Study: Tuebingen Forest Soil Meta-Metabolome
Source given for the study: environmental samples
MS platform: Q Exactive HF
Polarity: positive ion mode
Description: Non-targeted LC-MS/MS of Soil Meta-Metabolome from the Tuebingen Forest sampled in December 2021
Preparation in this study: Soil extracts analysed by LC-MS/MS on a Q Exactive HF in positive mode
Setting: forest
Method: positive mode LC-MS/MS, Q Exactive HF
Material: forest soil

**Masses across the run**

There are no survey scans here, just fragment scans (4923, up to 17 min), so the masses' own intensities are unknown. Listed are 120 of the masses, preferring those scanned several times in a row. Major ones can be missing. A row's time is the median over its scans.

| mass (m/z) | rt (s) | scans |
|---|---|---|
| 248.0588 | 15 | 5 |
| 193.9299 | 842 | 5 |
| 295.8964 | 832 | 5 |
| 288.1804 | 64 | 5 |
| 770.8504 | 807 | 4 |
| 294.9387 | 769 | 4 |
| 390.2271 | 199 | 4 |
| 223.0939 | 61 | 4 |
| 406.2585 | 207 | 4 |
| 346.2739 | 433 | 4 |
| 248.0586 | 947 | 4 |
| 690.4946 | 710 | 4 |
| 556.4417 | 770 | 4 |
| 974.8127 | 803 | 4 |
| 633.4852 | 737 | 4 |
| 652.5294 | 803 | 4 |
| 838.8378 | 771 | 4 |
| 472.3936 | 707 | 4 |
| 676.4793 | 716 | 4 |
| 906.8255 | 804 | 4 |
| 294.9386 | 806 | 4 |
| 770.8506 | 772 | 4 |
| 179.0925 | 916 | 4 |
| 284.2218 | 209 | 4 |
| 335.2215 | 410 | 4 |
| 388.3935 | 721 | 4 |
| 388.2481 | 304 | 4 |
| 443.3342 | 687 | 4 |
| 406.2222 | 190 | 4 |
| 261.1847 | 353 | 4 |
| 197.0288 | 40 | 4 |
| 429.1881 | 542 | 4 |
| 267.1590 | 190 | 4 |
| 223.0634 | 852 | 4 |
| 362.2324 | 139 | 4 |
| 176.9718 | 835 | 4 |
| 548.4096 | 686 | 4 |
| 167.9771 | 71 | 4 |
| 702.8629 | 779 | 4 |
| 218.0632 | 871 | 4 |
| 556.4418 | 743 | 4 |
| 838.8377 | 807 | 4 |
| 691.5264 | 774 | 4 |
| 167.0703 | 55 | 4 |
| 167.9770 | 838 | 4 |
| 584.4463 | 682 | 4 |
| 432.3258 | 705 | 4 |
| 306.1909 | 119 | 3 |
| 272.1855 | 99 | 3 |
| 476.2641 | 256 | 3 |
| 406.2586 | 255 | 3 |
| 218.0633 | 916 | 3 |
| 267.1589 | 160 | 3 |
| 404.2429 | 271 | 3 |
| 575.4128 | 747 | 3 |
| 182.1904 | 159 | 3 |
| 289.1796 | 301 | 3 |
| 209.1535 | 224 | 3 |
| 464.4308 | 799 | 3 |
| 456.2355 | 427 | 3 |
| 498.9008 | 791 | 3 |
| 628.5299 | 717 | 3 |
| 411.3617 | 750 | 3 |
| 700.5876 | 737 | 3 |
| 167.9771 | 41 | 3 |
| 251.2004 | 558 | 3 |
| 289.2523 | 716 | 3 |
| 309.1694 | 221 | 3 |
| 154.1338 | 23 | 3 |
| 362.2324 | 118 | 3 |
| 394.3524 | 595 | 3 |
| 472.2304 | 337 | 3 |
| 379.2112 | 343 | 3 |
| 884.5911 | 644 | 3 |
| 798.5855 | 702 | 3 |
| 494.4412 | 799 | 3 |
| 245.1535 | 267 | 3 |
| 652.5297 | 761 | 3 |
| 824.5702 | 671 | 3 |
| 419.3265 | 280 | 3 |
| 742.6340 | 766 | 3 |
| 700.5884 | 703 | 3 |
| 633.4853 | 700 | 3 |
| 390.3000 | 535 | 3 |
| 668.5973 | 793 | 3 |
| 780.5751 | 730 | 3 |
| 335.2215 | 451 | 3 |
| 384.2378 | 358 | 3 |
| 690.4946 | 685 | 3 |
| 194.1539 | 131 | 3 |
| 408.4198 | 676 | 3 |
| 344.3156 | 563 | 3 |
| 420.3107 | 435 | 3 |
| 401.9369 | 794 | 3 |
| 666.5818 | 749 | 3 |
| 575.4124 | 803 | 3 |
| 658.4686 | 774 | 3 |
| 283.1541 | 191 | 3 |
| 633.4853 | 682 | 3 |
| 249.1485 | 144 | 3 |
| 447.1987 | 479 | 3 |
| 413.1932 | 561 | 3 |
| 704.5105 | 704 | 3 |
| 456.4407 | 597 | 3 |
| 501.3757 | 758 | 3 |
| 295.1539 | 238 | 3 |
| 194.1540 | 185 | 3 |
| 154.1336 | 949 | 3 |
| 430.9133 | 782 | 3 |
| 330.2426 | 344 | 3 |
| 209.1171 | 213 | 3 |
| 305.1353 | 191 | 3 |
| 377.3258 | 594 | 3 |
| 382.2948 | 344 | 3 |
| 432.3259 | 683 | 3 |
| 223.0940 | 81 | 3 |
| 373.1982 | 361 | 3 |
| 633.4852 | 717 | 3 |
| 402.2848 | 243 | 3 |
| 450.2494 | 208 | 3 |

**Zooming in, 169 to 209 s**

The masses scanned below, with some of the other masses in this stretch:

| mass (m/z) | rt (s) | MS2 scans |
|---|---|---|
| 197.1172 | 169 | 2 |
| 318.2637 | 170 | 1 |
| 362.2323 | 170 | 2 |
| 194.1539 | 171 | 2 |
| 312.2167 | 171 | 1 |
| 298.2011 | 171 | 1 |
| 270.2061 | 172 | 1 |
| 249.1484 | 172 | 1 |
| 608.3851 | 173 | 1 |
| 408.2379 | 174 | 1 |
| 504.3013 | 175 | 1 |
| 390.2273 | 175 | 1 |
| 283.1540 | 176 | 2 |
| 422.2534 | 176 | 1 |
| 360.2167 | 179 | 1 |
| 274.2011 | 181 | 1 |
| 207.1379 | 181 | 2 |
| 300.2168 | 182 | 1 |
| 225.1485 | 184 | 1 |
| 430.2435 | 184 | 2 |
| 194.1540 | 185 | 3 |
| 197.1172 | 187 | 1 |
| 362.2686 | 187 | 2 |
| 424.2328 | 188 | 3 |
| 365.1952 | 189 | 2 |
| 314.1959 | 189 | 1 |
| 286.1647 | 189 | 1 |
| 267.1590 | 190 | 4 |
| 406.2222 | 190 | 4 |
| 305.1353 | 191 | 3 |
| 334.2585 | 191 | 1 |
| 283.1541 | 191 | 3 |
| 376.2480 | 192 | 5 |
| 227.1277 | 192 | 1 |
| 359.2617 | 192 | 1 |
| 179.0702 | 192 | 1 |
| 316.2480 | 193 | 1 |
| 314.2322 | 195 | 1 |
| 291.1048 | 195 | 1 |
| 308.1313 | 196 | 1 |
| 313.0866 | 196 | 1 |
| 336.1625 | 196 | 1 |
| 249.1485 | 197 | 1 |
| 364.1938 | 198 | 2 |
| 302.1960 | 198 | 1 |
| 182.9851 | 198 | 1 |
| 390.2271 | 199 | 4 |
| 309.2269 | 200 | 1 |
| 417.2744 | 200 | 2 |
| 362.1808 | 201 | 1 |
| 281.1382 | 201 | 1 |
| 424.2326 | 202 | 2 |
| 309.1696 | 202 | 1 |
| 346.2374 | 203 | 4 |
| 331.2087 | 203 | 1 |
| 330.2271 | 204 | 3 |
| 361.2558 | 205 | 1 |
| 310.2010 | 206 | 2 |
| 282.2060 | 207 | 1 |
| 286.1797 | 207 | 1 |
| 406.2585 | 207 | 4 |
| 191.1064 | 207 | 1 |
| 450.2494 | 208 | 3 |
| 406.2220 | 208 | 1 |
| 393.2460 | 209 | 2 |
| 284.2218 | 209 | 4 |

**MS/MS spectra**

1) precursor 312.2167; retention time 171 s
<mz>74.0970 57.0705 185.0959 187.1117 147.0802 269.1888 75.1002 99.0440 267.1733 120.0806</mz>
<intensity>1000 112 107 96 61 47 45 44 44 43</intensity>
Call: Ion formula C17H30NO4+; adduct and structure open.
Peak formulas, by exact mass:
  57.0705 = C4H9+
  99.0440 = C5H7O2+

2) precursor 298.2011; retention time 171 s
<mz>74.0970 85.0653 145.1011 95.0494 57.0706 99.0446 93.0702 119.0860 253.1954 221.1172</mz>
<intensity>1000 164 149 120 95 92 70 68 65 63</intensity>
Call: Ion formula C16H28NO4+; adduct and structure open.
Peak formulas, by exact mass:
  57.0706 = C4H9+
  85.0653 = C5H9O+
  93.0702 = C7H9+
  95.0494 = C6H7O+
  99.0446 = C5H7O2+
  119.0860 = C9H11+
  221.1172 = C13H17O3+

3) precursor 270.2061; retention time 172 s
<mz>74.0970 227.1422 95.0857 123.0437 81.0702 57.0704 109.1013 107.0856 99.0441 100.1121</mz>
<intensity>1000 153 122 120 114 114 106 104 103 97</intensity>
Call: Tentative composition C15H28NO3+.
Peak formulas, by exact mass:
  57.0704 = C4H9+
  81.0702 = C6H9+
  95.0857 = C7H11+
  99.0441 = C5H7O2+
  107.0856 = C8H11+
  109.1013 = C8H13+
  123.0437 = C7H7O2+

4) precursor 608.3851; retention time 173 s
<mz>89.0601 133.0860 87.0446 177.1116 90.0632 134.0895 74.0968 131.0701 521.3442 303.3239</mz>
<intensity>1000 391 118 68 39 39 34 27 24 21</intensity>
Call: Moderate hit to HO-PEG13-OH, OCCOCCOCCOCCOCCOCCOCCOCCOCCOCCOCCOCCOCCO; C26H54O14 as [M+NH4]+. The formula is firmer than the structure.
Peak formulas, by exact mass:
  87.0446 = C4H7O2+
  89.0601 = C4H9O2+
  177.1116 = C8H17O4+

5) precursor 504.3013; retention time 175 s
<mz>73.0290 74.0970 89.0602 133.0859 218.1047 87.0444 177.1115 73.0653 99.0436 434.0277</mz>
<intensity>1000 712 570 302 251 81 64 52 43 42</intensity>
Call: Ion formula C21H46NO12+; adduct and structure open. Class: Carboxylic acids and derivatives.
Peak formulas, by exact mass:
  73.0290 = C3H5O2+
  73.0653 = C4H9O+
  87.0444 = C4H7O2+
  89.0602 = C4H9O2+
  99.0436 = C5H7O2+
  177.1115 = C8H17O4+

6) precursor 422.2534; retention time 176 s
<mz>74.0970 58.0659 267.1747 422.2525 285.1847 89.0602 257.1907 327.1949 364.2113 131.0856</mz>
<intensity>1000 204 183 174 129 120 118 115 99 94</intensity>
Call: Ion formula C23H36NO6+; adduct and structure open.
Peak formulas, by exact mass:
  257.1907 = C18H25O+
  285.1847 = C19H25O2+
  422.2525 = precursor

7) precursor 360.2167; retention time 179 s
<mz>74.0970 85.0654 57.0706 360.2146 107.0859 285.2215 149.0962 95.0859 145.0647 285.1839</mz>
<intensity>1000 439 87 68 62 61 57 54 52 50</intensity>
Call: Ion formula C21H30NO4+; adduct and structure open.
Peak formulas, by exact mass:
  57.0706 = C4H9+
  74.0970 = C4H12N+
  85.0654 = C5H9O+
  95.0859 = C7H11+
  107.0859 = C8H11+
  145.0647 = C10H9O+
  149.0962 = C10H13O+
  285.2215 = C20H29O+ (CHNO3 lost)
  360.2146 = precursor

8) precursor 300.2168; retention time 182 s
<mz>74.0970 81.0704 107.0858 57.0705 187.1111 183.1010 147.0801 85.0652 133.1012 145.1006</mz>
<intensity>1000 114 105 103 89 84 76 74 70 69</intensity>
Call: Ion formula C16H30NO4+; adduct and structure open.
Peak formulas, by exact mass:
  57.0705 = C4H9+
  81.0704 = C6H9+
  85.0652 = C5H9O+
  107.0858 = C8H11+
  183.1010 = C10H15O3+
  187.1111 = C13H15O+

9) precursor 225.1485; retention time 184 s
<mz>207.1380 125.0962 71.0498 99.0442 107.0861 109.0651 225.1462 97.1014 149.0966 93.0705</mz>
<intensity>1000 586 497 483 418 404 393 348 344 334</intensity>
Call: Ion C13H21O3+, likely [M+H]+ of C13H20O3; structure open.
Peak formulas, by exact mass:
  71.0498 = C4H7O+
  93.0705 = C7H9+
  97.1014 = C7H13+
  99.0442 = C5H7O2+
  107.0861 = C8H11+
  109.0651 = C7H9O+
  125.0962 = C8H13O+
  149.0966 = C10H13O+ (C3H8O2 lost)
  207.1380 = C13H19O2+ (H2O lost)

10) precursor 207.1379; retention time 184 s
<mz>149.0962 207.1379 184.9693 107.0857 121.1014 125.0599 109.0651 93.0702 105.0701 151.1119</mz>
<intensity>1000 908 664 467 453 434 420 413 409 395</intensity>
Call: Comes out with scan 9, and together they fit one molecule, C13H20O3, as [M+H]+ there and [M+H-H2O]+ here. The ion is then C13H19O2+.
Peak formulas, by exact mass:
  93.0702 = C7H9+
  105.0701 = C8H9+
  107.0857 = C8H11+
  109.0651 = C7H9O+ (C6H10O lost)
  125.0599 = C7H9O2+ (C6H10 lost)
  149.0962 = C10H13O+ (C3H6O lost)
  151.1119 = C10H15O+ (C3H4O lost)
  207.1379 = precursor

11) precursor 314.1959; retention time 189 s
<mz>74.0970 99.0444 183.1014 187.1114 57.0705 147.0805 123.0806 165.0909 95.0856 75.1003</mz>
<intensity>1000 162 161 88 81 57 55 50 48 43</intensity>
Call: Ion formula C16H28NO5+; adduct and structure open.
Peak formulas, by exact mass:
  57.0705 = C4H9+
  95.0856 = C7H11+
  99.0444 = C5H7O2+
  123.0806 = C8H11O+
  165.0909 = C10H13O2+
  183.1014 = C10H15O3+
  187.1114 = C13H15O+

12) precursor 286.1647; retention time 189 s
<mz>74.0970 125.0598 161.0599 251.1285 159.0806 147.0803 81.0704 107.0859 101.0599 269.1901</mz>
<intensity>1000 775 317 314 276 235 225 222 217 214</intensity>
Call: Ion formula C14H24NO5+; adduct and structure open.
Peak formulas, by exact mass:
  81.0704 = C6H9+
  101.0599 = C5H9O2+
  107.0859 = C8H11+
  125.0598 = C7H9O2+
  159.0806 = C11H11O+
  251.1285 = C14H19O4+ (H2O + NH3 lost)

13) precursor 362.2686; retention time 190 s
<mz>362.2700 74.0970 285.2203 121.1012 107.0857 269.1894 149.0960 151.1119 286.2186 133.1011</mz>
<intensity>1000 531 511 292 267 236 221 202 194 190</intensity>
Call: Ion formula C22H36NO3+; adduct and structure open.
Peak formulas, by exact mass:
  74.0970 = C4H12N+
  107.0857 = C8H11+
  149.0960 = C10H13O+
  151.1119 = C10H15O+
  362.2700 = precursor

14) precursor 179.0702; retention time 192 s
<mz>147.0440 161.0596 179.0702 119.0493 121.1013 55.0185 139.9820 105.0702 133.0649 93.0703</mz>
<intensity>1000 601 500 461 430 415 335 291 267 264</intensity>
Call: [M+H]+ of C10H10O3; best candidate, uncertain: Coniferyl aldehyde, COc1cc(C=CC=O)ccc1O.
Chance of each structure for C10H10O3 [M+H]+:
  59% Coniferyl aldehyde, COc1cc(C=CC=O)ccc1O
  7% 3-(3-hydroxy-4-methoxyphenyl)prop-2-enal, COc1ccc(C=CC=O)cc1O
  3% Methyl 4-hydroxycinnamate, COC(=O)C=Cc1ccc(O)cc1
  31% other
Peak formulas, by exact mass:
  55.0185 = C3H3O+
  93.0703 = C7H9+ (C3H2O3 lost)
  105.0702 = C8H9+ (C2H2O3 lost)
  119.0493 = C8H7O+ (C2H4O2 lost)
  133.0649 = C9H9O+ (CH2O2 lost)
  147.0440 = C9H7O2+ (CH4O lost)
  161.0596 = C10H9O2+ (H2O lost)
  179.0702 = precursor

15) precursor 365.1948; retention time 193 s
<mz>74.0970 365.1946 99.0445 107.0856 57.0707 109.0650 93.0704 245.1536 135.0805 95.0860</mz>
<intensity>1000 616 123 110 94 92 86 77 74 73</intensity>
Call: Ion formula C20H29O6+; adduct and structure open. Some main peaks are unassigned, so the spectrum may be mixed.

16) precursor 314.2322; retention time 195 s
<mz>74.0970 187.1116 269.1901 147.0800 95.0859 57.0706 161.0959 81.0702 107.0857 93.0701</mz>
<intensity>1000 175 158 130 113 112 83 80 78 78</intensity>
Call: Ion formula C17H32NO4+; adduct and structure open.
Peak formulas, by exact mass:
  57.0706 = C4H9+
  81.0702 = C6H9+
  93.0701 = C7H9+
  95.0859 = C7H11+
  107.0857 = C8H11+
  161.0959 = C11H13O+

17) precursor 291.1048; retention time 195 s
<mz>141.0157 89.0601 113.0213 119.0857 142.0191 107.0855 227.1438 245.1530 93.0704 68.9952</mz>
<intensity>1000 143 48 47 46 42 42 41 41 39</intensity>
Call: Tentative formulas, best first: C10H20NaO8+ 0.17. Low-mass fragments fit 89.0601 C4H9O2+.

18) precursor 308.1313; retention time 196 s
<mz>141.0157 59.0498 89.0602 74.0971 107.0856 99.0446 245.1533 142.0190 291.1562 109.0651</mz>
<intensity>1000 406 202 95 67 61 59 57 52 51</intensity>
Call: Low-mass fragments fit 109.0651 C7H9O+, 107.0856 C8H11+, 99.0446 C5H7O2+, 89.0602 C4H9O2+.

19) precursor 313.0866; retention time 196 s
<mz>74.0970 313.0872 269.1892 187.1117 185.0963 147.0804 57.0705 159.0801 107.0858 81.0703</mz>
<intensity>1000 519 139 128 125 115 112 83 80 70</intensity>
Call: Low-mass fragments fit 107.0858 C8H11+, 81.0703 C6H9+, 74.0970 C4H12N+.

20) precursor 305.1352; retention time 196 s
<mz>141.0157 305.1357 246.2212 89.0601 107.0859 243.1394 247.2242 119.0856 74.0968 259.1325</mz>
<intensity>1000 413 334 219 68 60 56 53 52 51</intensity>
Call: Ion C15H22NaO5+, likely [M+Na]+ of C15H22O5; structure open. This ion alone may not settle the call.
Peak formulas, by exact mass:
  89.0601 = C4H9O2+
  107.0859 = C8H11+
  119.0856 = C9H11+
  141.0157 = C4H6NaO4+
  305.1357 = precursor

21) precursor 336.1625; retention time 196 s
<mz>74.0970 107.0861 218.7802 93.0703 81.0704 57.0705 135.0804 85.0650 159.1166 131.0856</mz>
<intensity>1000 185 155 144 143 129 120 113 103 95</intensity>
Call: Tentative formulas, best first: C18H26NO3S+ 0.83. The first would be C18H25NO3S as [M+H]+. Assuming C18H26NO3S+: assigned ions: 135.0804 C9H11O+, 107.0861 C8H11+, 93.0703 C7H9+, 85.0650 C5H9O+, 81.0704 C6H9+, 74.0970 C4H12N+, 57.0705 C4H9+.

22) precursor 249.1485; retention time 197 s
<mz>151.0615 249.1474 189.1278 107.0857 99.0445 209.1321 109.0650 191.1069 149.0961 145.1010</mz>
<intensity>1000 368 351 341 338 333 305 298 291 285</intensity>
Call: Ion C15H21O3+, likely [M+H]+ of C15H20O3; structure open.
Chance of each structure:
  6% Eremofortin B, C=C(C)C1CC2(C)C(=CC1=O)C1OC1C(O)C2C as [M+H]+
  4% Dihydroartemisinin, CC1CCC2C(C)C(O)OC3OC4(C)CCC1C32OO4 as [M+H-2H2O]+
  90% other
Peak formulas, by exact mass:
  99.0445 = C5H7O2+
  107.0857 = C8H11+
  109.0650 = C7H9O+
  149.0961 = C10H13O+
  189.1278 = C13H17O+ (C2H4O2 lost)
  191.1069 = C12H15O2+ (C3H6O lost)
  249.1474 = precursor

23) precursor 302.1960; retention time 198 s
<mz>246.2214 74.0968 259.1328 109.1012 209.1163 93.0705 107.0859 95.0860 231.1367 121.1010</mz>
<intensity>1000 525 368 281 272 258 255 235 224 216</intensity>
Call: Tentative composition C15H28NO5+.
Peak formulas, by exact mass:
  74.0968 = C4H12N+
  93.0705 = C7H9+
  95.0860 = C7H11+
  107.0859 = C8H11+
  109.1012 = C8H13+

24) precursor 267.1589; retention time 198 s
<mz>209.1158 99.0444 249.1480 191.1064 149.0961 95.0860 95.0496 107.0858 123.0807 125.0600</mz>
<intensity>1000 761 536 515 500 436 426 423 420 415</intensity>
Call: Ion C15H23O4+, likely [M+H]+ of C15H22O4; structure open.
Peak formulas, by exact mass:
  95.0496 = C6H7O+
  95.0860 = C7H11+
  99.0444 = C5H7O2+
  107.0858 = C8H11+
  123.0807 = C8H11O+
  125.0600 = C7H9O2+
  149.0961 = C10H13O+
  191.1064 = C12H15O2+ (C3H8O2 lost)
  249.1480 = C15H21O3+ (H2O lost)

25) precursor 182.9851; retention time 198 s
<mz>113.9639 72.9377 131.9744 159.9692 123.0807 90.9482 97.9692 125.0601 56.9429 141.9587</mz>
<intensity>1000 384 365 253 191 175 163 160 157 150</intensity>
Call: Reads as inorganic or metal-containing ion. This scan alone may not settle the call.

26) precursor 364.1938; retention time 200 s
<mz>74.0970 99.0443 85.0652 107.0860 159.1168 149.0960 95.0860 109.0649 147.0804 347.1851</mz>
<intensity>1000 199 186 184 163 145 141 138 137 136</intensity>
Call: Tentative formulas, best first: C20H30NO3S+ 0.82. The first would be C20H29NO3S as [M+H]+. Assuming C20H30NO3S+: fragments: 149.0960 C10H13O+, 109.0649 C7H9O+, 107.0860 C8H11+, 99.0443 C5H7O2+, 95.0860 C7H11+, 85.0652 C5H9O+, 74.0970 C4H12N+.

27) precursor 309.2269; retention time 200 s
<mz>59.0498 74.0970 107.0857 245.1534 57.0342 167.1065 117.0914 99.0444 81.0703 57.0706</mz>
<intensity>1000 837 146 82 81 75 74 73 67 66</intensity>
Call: Ion C15H33O6+, likely [M+H]+ of C15H32O6; structure open.
Chance of each structure for C15H32O6 [M+H]+:
  14% PPG (5), CC(O)COC(C)COC(C)COC(C)COC(C)CO
  3% 2-[2-(2-hydroxypropoxy)propoxy]-7-methyloctane-1,5,7-triol, CC(O)COC(C)COC(CO)CCC(O)CC(C)(C)O
  83% other
Peak formulas, by exact mass:
  57.0342 = C3H5O+
  57.0706 = C4H9+
  59.0498 = C3H7O+
  81.0703 = C6H9+
  99.0444 = C5H7O2+
  107.0857 = C8H11+
  117.0914 = C6H13O2+
  167.1065 = C10H15O2+

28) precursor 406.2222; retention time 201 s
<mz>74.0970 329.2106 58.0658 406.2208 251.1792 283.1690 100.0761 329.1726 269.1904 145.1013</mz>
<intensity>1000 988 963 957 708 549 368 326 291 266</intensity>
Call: Tentative composition C22H32NO6+.
Peak formulas, by exact mass:
  58.0658 = C3H8N+
  74.0970 = C4H12N+
  100.0761 = C5H10NO+
  251.1792 = C19H23+
  269.1904 = C19H25O+
  283.1690 = C19H23O2+
  406.2208 = precursor

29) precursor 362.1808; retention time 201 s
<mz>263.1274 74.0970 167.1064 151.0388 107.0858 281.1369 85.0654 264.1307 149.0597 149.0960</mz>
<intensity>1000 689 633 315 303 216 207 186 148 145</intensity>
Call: Tentative composition C16H28NO8+.
Peak formulas, by exact mass:
  85.0654 = C5H9O+
  107.0858 = C8H11+
  149.0597 = C9H9O2+
  149.0960 = C10H13O+
  151.0388 = C8H7O3+
  167.1064 = C10H15O2+
  263.1274 = C15H19O4+

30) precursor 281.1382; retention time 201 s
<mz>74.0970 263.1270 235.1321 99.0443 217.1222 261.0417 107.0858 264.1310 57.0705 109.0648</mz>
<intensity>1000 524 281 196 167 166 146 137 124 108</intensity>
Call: Ion C15H21O5+, likely [M+H]+ of C15H20O5; structure open.

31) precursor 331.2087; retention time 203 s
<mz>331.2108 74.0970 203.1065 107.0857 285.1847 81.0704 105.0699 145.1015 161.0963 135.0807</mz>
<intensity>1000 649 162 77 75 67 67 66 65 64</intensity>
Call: Appears at about the same time as scan 27, and the two masses fit one molecule, C15H32O6, as [M+H]+ there and [M+Na]+ here. The ion is then C15H32NaO6+.

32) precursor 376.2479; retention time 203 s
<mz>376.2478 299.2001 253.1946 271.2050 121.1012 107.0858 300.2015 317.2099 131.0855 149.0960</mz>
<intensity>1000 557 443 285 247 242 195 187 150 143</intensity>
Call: Ion formula C22H34NO4+; adduct and structure open. Class: Prenol lipids.
Peak formulas, by exact mass:
  107.0858 = C8H11+
  149.0960 = C10H13O+
  253.1946 = C19H25+
  299.2001 = C20H27O2+ (C2H7NO2 lost)
  376.2478 = precursor

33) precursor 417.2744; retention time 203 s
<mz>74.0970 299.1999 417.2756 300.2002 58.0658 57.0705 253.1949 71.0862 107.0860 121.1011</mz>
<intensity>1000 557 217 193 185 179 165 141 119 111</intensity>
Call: Ion formula C24H37N2O4+; adduct and structure open. This ion alone may not settle the call.
Peak formulas, by exact mass:
  57.0705 = C4H9+
  58.0658 = C3H8N+
  71.0862 = C5H11+
  74.0970 = C4H12N+
  107.0860 = C8H11+
  253.1949 = C19H25+
  417.2756 = precursor

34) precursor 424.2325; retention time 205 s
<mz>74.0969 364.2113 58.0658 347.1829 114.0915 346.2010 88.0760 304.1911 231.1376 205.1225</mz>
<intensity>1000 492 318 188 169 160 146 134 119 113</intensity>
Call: Tentative composition C22H34NO7+.
Peak formulas, by exact mass:
  58.0658 = C3H8N+
  74.0969 = C4H12N+
  88.0760 = C4H10NO+
  114.0915 = C6H12NO+
  205.1225 = C13H17O2+
  231.1376 = C15H19O2+
  304.1911 = C18H26NO3+
  346.2010 = C20H28NO4+ (C2H6O3 lost)

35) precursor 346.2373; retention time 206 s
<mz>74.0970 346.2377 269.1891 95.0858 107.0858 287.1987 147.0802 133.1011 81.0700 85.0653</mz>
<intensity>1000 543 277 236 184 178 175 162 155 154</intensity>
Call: Ion formula C21H32NO3+; adduct and structure open.
Peak formulas, by exact mass:
  74.0970 = C4H12N+
  81.0700 = C6H9+
  85.0653 = C5H9O+
  95.0858 = C7H11+
  107.0858 = C8H11+
  346.2377 = precursor

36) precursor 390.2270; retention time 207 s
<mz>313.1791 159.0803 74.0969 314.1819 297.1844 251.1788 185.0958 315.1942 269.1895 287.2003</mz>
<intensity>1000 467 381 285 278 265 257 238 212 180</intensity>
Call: Ion formula C22H32NO5+; adduct and structure open.
Peak formulas, by exact mass:
  159.0803 = C11H11O+
  185.0958 = C13H13O+
  269.1895 = C19H25O+
  287.2003 = C19H27O2+
  297.1844 = C20H25O2+ (C2H7NO3 lost)

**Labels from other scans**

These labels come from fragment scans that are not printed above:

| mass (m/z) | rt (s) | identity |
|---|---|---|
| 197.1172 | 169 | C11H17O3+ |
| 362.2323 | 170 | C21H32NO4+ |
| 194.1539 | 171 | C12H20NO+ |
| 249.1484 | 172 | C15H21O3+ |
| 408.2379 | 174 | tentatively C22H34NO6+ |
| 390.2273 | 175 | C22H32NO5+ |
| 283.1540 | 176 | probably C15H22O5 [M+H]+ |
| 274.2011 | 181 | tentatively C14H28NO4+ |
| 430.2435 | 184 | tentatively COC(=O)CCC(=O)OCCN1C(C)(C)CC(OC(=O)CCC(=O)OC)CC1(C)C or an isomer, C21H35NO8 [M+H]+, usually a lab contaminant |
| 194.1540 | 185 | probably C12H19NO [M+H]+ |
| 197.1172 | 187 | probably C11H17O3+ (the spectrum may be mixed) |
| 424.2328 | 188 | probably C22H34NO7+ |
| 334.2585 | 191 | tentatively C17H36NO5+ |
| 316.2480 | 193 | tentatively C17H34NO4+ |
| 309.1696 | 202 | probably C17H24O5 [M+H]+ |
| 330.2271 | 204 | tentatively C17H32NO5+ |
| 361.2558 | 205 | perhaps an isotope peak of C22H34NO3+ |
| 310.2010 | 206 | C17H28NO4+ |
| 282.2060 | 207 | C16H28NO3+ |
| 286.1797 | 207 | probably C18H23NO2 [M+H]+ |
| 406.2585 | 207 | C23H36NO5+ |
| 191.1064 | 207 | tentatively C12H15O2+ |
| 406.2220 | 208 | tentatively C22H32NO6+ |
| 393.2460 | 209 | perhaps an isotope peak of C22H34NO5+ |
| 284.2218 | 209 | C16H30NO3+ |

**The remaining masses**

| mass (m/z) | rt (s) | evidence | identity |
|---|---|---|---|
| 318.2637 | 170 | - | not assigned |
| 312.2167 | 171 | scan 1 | C17H30NO4+ |
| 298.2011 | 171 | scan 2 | C16H28NO4+ |
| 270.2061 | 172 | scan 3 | tentatively C15H28NO3+ |
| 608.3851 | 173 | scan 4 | tentatively HO-PEG13-OH or an isomer, C26H54O14 [M+NH4]+, usually a lab contaminant |
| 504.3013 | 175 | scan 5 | C21H46NO12+ |
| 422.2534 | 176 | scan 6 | C23H36NO6+ |
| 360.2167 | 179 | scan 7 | C21H30NO4+ |
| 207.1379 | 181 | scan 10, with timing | probably [M+H-H2O]+ of the molecule that gives 225.1485 (C13H20O3) |
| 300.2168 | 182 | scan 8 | C16H30NO4+ |
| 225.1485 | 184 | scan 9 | probably C13H20O3 [M+H]+ |
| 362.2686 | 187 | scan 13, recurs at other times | C22H36NO3+ (perhaps background, or a peak's tail) |
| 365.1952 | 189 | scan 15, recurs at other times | probably C20H29O6+ (the spectrum may be mixed) (perhaps background, or a peak's tail) |
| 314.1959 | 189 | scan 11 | C16H28NO5+ |
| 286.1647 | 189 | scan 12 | C14H24NO5+ |
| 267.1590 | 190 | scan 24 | probably C15H22O4 [M+H]+ |
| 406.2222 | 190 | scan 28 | tentatively C22H32NO6+ |
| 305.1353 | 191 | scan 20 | probably C15H22O5 [M+Na]+ |
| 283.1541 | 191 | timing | probably [M+H]+ of the molecule that gives 305.1353 (C15H22O5) |
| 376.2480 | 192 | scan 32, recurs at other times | C22H34NO4+ (perhaps background, or a peak's tail) |
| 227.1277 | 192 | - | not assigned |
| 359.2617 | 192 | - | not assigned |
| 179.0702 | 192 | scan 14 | tentatively Coniferyl aldehyde, C10H10O3 [M+H]+ |
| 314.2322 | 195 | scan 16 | C17H32NO4+ |
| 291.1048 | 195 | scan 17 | not assigned |
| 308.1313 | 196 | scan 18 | not assigned |
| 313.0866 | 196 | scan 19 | not assigned |
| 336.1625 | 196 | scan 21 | not assigned |
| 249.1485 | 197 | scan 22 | probably C15H20O3 [M+H]+ |
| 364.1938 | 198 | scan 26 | not assigned |
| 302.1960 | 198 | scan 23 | tentatively C15H28NO5+ |
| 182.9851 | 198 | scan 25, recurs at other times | probably an inorganic or metal-containing ion (perhaps background, or a peak's tail) |
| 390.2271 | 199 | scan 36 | C22H32NO5+ |
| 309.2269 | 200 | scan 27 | probably C15H32O6 [M+H]+ |
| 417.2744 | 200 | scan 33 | probably C24H37N2O4+ |
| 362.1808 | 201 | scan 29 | tentatively C16H28NO8+ |
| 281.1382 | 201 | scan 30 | probably C15H20O5 [M+H]+ |
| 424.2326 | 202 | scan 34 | tentatively C22H34NO7+ |
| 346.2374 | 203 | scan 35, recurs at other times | C21H32NO3+ (perhaps background, or a peak's tail) |
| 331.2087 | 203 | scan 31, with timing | probably [M+Na]+ of the molecule that gives 309.2269 (C15H32O6) |
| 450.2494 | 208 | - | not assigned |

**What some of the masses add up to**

- At 184 s, 2 masses probably come from one molecule, C13H20O3: 225.1485 [M+H]+ and 207.1379 [M+H-H2O]+.
- At 191 s, 2 masses probably come from one molecule, C15H22O5: 305.1353 [M+Na]+ and 283.1541 [M+H]+.
- At 200 s, 2 masses probably come from one molecule, C15H32O6: 309.2269 [M+H]+ and 331.2087 [M+Na]+.